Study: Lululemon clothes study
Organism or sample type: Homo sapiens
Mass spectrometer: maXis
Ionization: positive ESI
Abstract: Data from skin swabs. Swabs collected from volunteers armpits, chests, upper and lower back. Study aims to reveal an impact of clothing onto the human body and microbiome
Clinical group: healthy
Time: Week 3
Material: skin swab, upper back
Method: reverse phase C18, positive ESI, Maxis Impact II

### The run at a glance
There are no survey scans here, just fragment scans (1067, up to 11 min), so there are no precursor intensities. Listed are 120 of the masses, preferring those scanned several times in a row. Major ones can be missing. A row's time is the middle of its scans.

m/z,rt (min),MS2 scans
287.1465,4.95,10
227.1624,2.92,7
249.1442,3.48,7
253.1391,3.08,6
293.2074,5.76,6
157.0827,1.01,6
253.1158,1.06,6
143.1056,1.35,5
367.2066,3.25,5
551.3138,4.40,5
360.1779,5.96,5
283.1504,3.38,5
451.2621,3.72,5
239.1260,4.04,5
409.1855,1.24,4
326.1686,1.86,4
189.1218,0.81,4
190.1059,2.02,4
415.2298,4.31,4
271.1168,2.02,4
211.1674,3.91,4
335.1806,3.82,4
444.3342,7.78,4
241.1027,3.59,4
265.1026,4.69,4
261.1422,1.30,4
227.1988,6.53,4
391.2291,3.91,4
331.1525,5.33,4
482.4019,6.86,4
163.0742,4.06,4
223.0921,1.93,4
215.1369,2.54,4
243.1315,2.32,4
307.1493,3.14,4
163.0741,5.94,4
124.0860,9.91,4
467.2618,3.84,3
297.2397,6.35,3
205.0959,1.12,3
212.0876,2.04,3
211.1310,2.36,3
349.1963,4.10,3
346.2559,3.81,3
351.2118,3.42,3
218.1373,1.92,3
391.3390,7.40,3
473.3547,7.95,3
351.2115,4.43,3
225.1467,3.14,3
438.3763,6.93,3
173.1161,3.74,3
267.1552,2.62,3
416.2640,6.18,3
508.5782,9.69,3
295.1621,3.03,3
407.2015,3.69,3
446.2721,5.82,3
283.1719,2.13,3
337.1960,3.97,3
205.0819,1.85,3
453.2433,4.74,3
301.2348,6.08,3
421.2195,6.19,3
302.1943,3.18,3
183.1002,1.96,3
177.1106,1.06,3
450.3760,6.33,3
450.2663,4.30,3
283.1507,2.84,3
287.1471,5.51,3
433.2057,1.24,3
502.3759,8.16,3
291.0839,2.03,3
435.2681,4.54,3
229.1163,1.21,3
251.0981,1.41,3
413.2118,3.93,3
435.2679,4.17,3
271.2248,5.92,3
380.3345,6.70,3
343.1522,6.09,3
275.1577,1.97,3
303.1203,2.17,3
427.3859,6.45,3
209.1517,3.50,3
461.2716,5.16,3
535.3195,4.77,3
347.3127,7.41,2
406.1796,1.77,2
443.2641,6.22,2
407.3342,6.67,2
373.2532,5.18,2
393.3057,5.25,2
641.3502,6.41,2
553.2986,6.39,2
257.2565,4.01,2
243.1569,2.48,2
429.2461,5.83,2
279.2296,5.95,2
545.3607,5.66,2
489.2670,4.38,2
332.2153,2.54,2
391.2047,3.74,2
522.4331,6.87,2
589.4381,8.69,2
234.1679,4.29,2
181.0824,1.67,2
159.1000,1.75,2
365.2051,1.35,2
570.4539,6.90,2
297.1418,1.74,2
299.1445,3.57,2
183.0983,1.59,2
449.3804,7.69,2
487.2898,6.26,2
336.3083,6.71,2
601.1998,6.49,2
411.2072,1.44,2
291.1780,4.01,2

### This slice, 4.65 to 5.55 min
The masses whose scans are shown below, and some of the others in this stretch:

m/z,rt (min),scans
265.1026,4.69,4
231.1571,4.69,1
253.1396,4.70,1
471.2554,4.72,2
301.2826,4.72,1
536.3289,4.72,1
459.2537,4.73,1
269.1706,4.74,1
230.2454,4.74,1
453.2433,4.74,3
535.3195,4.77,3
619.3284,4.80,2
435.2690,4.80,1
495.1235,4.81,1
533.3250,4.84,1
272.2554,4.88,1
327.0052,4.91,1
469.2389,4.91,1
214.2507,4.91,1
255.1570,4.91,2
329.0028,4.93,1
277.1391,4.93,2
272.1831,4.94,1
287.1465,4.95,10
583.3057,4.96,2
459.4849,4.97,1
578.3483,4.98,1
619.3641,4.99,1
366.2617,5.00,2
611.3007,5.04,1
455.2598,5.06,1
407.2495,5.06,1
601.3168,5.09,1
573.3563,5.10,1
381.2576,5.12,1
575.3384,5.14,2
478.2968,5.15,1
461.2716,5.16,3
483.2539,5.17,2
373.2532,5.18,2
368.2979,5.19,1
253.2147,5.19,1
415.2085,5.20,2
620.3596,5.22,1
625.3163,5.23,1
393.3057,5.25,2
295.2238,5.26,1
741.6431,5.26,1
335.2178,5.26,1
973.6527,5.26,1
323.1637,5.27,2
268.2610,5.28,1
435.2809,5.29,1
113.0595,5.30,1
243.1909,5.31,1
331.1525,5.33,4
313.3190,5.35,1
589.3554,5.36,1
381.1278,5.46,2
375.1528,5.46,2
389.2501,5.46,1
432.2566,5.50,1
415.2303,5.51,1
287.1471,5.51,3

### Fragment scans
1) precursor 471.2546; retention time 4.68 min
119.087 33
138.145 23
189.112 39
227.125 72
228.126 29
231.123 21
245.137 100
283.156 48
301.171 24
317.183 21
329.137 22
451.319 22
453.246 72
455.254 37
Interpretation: Precursor loses H2O to 453.246. No formula scored well. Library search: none.

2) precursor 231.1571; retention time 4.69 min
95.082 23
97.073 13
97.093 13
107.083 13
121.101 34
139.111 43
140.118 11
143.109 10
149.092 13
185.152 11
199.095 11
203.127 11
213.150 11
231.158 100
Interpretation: The ion is C12H23O4+. This scan alone may not settle the call.

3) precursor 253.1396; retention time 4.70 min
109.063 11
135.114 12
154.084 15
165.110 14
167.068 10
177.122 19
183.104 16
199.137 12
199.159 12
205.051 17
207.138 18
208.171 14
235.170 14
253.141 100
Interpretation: Best ion formula, uncertain: C12H22NaO4+. This ion alone may not settle the call.

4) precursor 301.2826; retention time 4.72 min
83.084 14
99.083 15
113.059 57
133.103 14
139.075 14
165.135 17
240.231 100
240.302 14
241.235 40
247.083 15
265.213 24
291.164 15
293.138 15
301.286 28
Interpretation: The ion is C17H37N2O2+. This scan alone may not settle the call.

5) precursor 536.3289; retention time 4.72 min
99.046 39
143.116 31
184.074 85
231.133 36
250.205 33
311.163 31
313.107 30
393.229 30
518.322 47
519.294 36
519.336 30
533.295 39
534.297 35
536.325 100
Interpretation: Precursor loses H2O to 518.322. By mass alone: 99.046 C5H7O2+. No formula scored well. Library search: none.

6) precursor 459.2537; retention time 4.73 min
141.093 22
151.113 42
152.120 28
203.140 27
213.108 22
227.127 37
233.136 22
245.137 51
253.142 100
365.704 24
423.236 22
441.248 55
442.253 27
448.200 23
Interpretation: Precursor loses 2 H2O to 423.236. No formula scored well. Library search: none.

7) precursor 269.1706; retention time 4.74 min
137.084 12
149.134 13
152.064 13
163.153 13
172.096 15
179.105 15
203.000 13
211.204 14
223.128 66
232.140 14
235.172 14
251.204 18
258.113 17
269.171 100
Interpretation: Precursor loses C2H6O to 223.128. By mass alone: 149.134 C11H17+. No formula scored well. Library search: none.

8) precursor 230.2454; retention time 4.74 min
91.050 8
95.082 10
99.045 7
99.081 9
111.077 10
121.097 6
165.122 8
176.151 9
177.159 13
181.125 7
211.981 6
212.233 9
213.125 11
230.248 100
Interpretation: Best ion formula, uncertain: C14H32NO+. This scan alone may not settle the call.

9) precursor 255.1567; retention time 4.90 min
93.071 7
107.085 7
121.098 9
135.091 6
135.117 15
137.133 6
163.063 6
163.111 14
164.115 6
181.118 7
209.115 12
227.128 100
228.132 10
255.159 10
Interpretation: C14H23O4+; most likely C14H22O4 as [M+H]+. No structure assigned. This scan alone may not settle the call. (p = 0.90).
Peak formulas, by exact mass:
  93.071 = C7H9+
  107.085 = C8H11+
  135.117 = C10H15+
  137.133 = C10H17+
  163.111 = C11H15O+ loss of C3H8O3
  209.115 = C12H17O3+ loss of C2H6O
  227.128 = C12H19O4+ loss of C2H4
  255.159 = C14H23O4+ precursor

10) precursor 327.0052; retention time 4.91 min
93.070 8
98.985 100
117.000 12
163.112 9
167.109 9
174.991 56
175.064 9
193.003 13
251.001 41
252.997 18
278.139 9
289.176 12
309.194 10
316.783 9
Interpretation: Best ion formula, uncertain: C9H19Cl3O4P+.

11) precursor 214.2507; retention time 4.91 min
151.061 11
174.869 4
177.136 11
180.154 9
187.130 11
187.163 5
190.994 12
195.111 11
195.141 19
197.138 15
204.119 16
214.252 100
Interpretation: Best ion formula, uncertain: C14H32N+. This scan alone may not settle the call.

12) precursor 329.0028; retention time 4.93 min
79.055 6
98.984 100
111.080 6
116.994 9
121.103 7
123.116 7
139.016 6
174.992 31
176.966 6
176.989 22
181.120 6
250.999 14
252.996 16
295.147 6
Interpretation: Tentatively sultiame, NS(=O)(=O)c1ccc(N2CCCCS2(=O)=O)cc1 (C10H14N2O4S2, [M+K]+). (p = 0.58).
Peak formulas, by exact mass:
  79.055 = C6H7+
  98.984 = C2H4KO2+
  111.080 = C7H11O+
  121.103 = C9H13+
  174.992 = C6H4KN2O2+
  176.966 = C5H5O3S2+
  176.989 = C6H6KN2S+
Possible structures for C10H14N2O4S2 [M+K]+ (probability):
  sultiame, NS(=O)(=O)c1ccc(N2CCCCS2(=O)=O)cc1, p=58%
  other, p=42%

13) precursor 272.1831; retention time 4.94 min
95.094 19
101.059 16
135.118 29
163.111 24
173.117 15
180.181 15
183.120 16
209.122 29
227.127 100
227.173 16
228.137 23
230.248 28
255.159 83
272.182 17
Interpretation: Comes out with scan 9, and the two masses fit one molecule, C14H22O4, as [M+H]+ there and [M+NH4]+ here. The ion is then C14H26NO4+.

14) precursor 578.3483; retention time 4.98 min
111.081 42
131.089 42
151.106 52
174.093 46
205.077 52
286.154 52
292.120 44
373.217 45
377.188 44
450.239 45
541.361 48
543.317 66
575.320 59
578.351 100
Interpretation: Best ion formula, uncertain: C28H52NO11+. This scan alone may not settle the call.

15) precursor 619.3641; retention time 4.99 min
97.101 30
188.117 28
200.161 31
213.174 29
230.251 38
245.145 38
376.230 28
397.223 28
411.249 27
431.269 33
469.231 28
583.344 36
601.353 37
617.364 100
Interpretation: Precursor loses H2O to 601.353, 2 H2O to 583.344. By mass alone: 97.101 C7H13+. No formula scored well. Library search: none.

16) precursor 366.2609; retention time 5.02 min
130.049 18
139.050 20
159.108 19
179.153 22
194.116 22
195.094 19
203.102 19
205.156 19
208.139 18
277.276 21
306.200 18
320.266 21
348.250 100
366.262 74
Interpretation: Best ion formula, uncertain: C21H36NO4+. This scan alone may not settle the call.

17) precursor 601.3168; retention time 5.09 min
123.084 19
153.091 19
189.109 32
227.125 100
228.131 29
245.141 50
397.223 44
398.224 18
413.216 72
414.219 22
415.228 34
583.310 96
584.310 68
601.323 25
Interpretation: Precursor loses H2O to 583.310. No formula scored well. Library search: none.

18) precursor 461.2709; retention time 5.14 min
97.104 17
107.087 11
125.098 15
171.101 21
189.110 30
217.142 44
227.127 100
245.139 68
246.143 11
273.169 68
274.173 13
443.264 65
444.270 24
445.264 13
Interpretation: C23H41O9+; most likely C23H40O9 as [M+H]+. No structure assigned. (p = 0.71).
Peak formulas, by exact mass:
  107.087 = C8H11+
  125.098 = C8H13O+
  171.101 = C9H15O3+
  189.110 = C9H17O4+
  217.142 = C11H21O4+
  227.127 = C12H19O4+
  245.139 = C12H21O5+
  273.169 = C14H25O5+
  443.264 = C23H39O8+ loss of H2O

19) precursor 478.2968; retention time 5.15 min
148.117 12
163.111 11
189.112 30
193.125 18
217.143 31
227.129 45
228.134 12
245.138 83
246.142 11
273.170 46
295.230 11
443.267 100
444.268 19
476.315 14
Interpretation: Best ion formula, uncertain: C23H44NO9+. This spectrum alone may not be enough to confirm it. (p = 0.60).
Peak formulas, by exact mass:
  163.111 = C11H15O+
  189.112 = C9H17O4+
  193.125 = C12H17O2+
  217.143 = C11H21O4+
  227.129 = C12H19O4+
  245.138 = C12H21O5+
  273.170 = C14H25O5+
  443.267 = C23H39O8+ loss of H2O + NH3

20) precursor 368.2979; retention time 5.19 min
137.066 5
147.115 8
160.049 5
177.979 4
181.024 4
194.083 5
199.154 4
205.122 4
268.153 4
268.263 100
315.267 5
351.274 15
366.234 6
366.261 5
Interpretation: Precursor loses NH3 to 351.274. Candidate ion formulas, none certain: C25H38NO+ 0.10. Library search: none.

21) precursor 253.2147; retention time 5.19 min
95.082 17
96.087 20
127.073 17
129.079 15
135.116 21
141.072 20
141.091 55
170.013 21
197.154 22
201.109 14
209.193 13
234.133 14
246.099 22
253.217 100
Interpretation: Best ion formula, uncertain: C16H29O2+. This scan alone may not settle the call.

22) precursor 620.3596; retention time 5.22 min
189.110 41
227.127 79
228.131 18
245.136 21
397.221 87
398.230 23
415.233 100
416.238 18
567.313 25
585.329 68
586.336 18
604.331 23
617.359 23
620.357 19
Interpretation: The ion is C30H54NO12+. This scan alone may not settle the call. (p = 0.93).
Peak formulas, by exact mass:
  189.110 = C9H17O4+
  227.127 = C12H19O4+
  245.136 = C12H21O5+
  397.221 = C21H33O7+
  415.233 = C21H35O8+
  567.313 = C30H47O10+ loss of 2 H2O + NH3
  585.329 = C30H49O11+ loss of H2O + NH3
  604.331 = C29H50NO12+ loss of CH4
  620.357 = C30H54NO12+ precursor

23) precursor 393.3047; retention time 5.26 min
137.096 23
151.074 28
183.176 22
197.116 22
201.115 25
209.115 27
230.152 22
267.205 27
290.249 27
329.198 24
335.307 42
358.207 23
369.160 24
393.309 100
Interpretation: Best ion formula, uncertain: C21H42N2NaO3+. This scan alone may not settle the call.

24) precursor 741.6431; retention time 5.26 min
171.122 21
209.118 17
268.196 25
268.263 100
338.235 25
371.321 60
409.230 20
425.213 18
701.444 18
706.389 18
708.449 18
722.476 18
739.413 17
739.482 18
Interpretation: Best ion formula, uncertain: C42H85N4O6+. This scan alone may not settle the call.

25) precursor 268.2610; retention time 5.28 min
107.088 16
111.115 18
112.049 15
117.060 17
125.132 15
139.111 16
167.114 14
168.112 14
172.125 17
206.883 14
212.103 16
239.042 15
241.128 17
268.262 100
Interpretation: Best ion formula, uncertain: C17H34NO+. This scan alone may not settle the call.

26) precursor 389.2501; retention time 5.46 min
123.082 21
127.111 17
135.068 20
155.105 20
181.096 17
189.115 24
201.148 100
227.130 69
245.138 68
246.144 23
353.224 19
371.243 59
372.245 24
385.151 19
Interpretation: The ion is C20H37O7+. This scan alone may not settle the call.

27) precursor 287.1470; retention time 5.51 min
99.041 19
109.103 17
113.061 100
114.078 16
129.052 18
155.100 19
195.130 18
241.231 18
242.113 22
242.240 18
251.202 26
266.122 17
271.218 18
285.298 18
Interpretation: By mass alone: 109.103 C8H13+. No formula scored well. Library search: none.

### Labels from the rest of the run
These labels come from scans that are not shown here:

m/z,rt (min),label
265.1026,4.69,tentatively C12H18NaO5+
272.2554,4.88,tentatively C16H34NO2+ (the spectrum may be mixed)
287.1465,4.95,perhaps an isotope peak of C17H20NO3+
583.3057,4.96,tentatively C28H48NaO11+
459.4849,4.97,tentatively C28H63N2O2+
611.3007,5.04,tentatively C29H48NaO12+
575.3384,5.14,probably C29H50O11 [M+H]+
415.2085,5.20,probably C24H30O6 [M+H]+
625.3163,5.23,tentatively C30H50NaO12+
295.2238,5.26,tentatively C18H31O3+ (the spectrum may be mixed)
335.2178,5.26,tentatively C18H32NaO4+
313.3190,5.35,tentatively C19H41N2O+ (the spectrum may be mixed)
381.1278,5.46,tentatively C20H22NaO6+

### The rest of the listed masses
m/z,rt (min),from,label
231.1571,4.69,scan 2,probably C12H23O4+
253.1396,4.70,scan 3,tentatively C12H22NaO4+
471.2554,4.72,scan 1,unknown
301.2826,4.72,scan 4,probably C17H37N2O2+
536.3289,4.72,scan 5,unknown
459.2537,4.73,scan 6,unknown
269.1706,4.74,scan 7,unknown
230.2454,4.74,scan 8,tentatively C14H32NO+
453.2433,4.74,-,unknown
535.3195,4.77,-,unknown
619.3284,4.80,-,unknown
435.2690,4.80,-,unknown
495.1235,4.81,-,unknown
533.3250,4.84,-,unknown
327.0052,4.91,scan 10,tentatively C9H19Cl3O4P+
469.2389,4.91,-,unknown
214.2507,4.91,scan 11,tentatively C14H32N+
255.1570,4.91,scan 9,probably C14H22O4 [M+H]+
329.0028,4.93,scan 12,"tentatively sultiame, C10H14N2O4S2 [M+K]+"
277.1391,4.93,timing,probably [M+Na]+ of the molecule that gives 255.1570 (C14H22O4)
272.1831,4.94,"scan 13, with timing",probably [M+NH4]+ of the molecule that gives 255.1570 (C14H22O4)
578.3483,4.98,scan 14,tentatively C28H52NO11+
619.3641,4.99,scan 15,unknown
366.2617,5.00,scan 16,tentatively C21H36NO4+
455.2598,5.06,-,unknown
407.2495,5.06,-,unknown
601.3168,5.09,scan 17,unknown
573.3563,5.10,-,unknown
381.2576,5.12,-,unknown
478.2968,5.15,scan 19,tentatively C23H44NO9+
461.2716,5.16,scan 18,probably C23H40O9 [M+H]+
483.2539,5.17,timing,probably [M+Na]+ of the molecule that gives 461.2716 (C23H40O9)
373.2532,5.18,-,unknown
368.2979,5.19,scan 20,unknown
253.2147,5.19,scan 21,tentatively C16H29O2+
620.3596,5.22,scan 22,probably C30H54NO12+
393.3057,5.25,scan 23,tentatively C21H42N2NaO3+
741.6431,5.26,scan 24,tentatively C42H85N4O6+
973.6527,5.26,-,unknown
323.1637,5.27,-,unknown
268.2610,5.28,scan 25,tentatively C17H34NO+
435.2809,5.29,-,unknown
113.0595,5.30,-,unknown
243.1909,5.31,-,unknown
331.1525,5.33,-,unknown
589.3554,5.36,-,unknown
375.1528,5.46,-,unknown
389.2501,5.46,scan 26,probably C20H37O7+
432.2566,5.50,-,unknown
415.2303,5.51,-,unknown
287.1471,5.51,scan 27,unknown

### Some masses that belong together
- At 4.91 min, 3 masses probably come from one molecule, C14H22O4: 255.1570 [M+H]+, 277.1391 [M+Na]+ and 272.1831 [M+NH4]+.
- At 5.16 min, 2 masses probably come from one molecule, C23H40O9: 461.2716 [M+H]+ and 483.2539 [M+Na]+.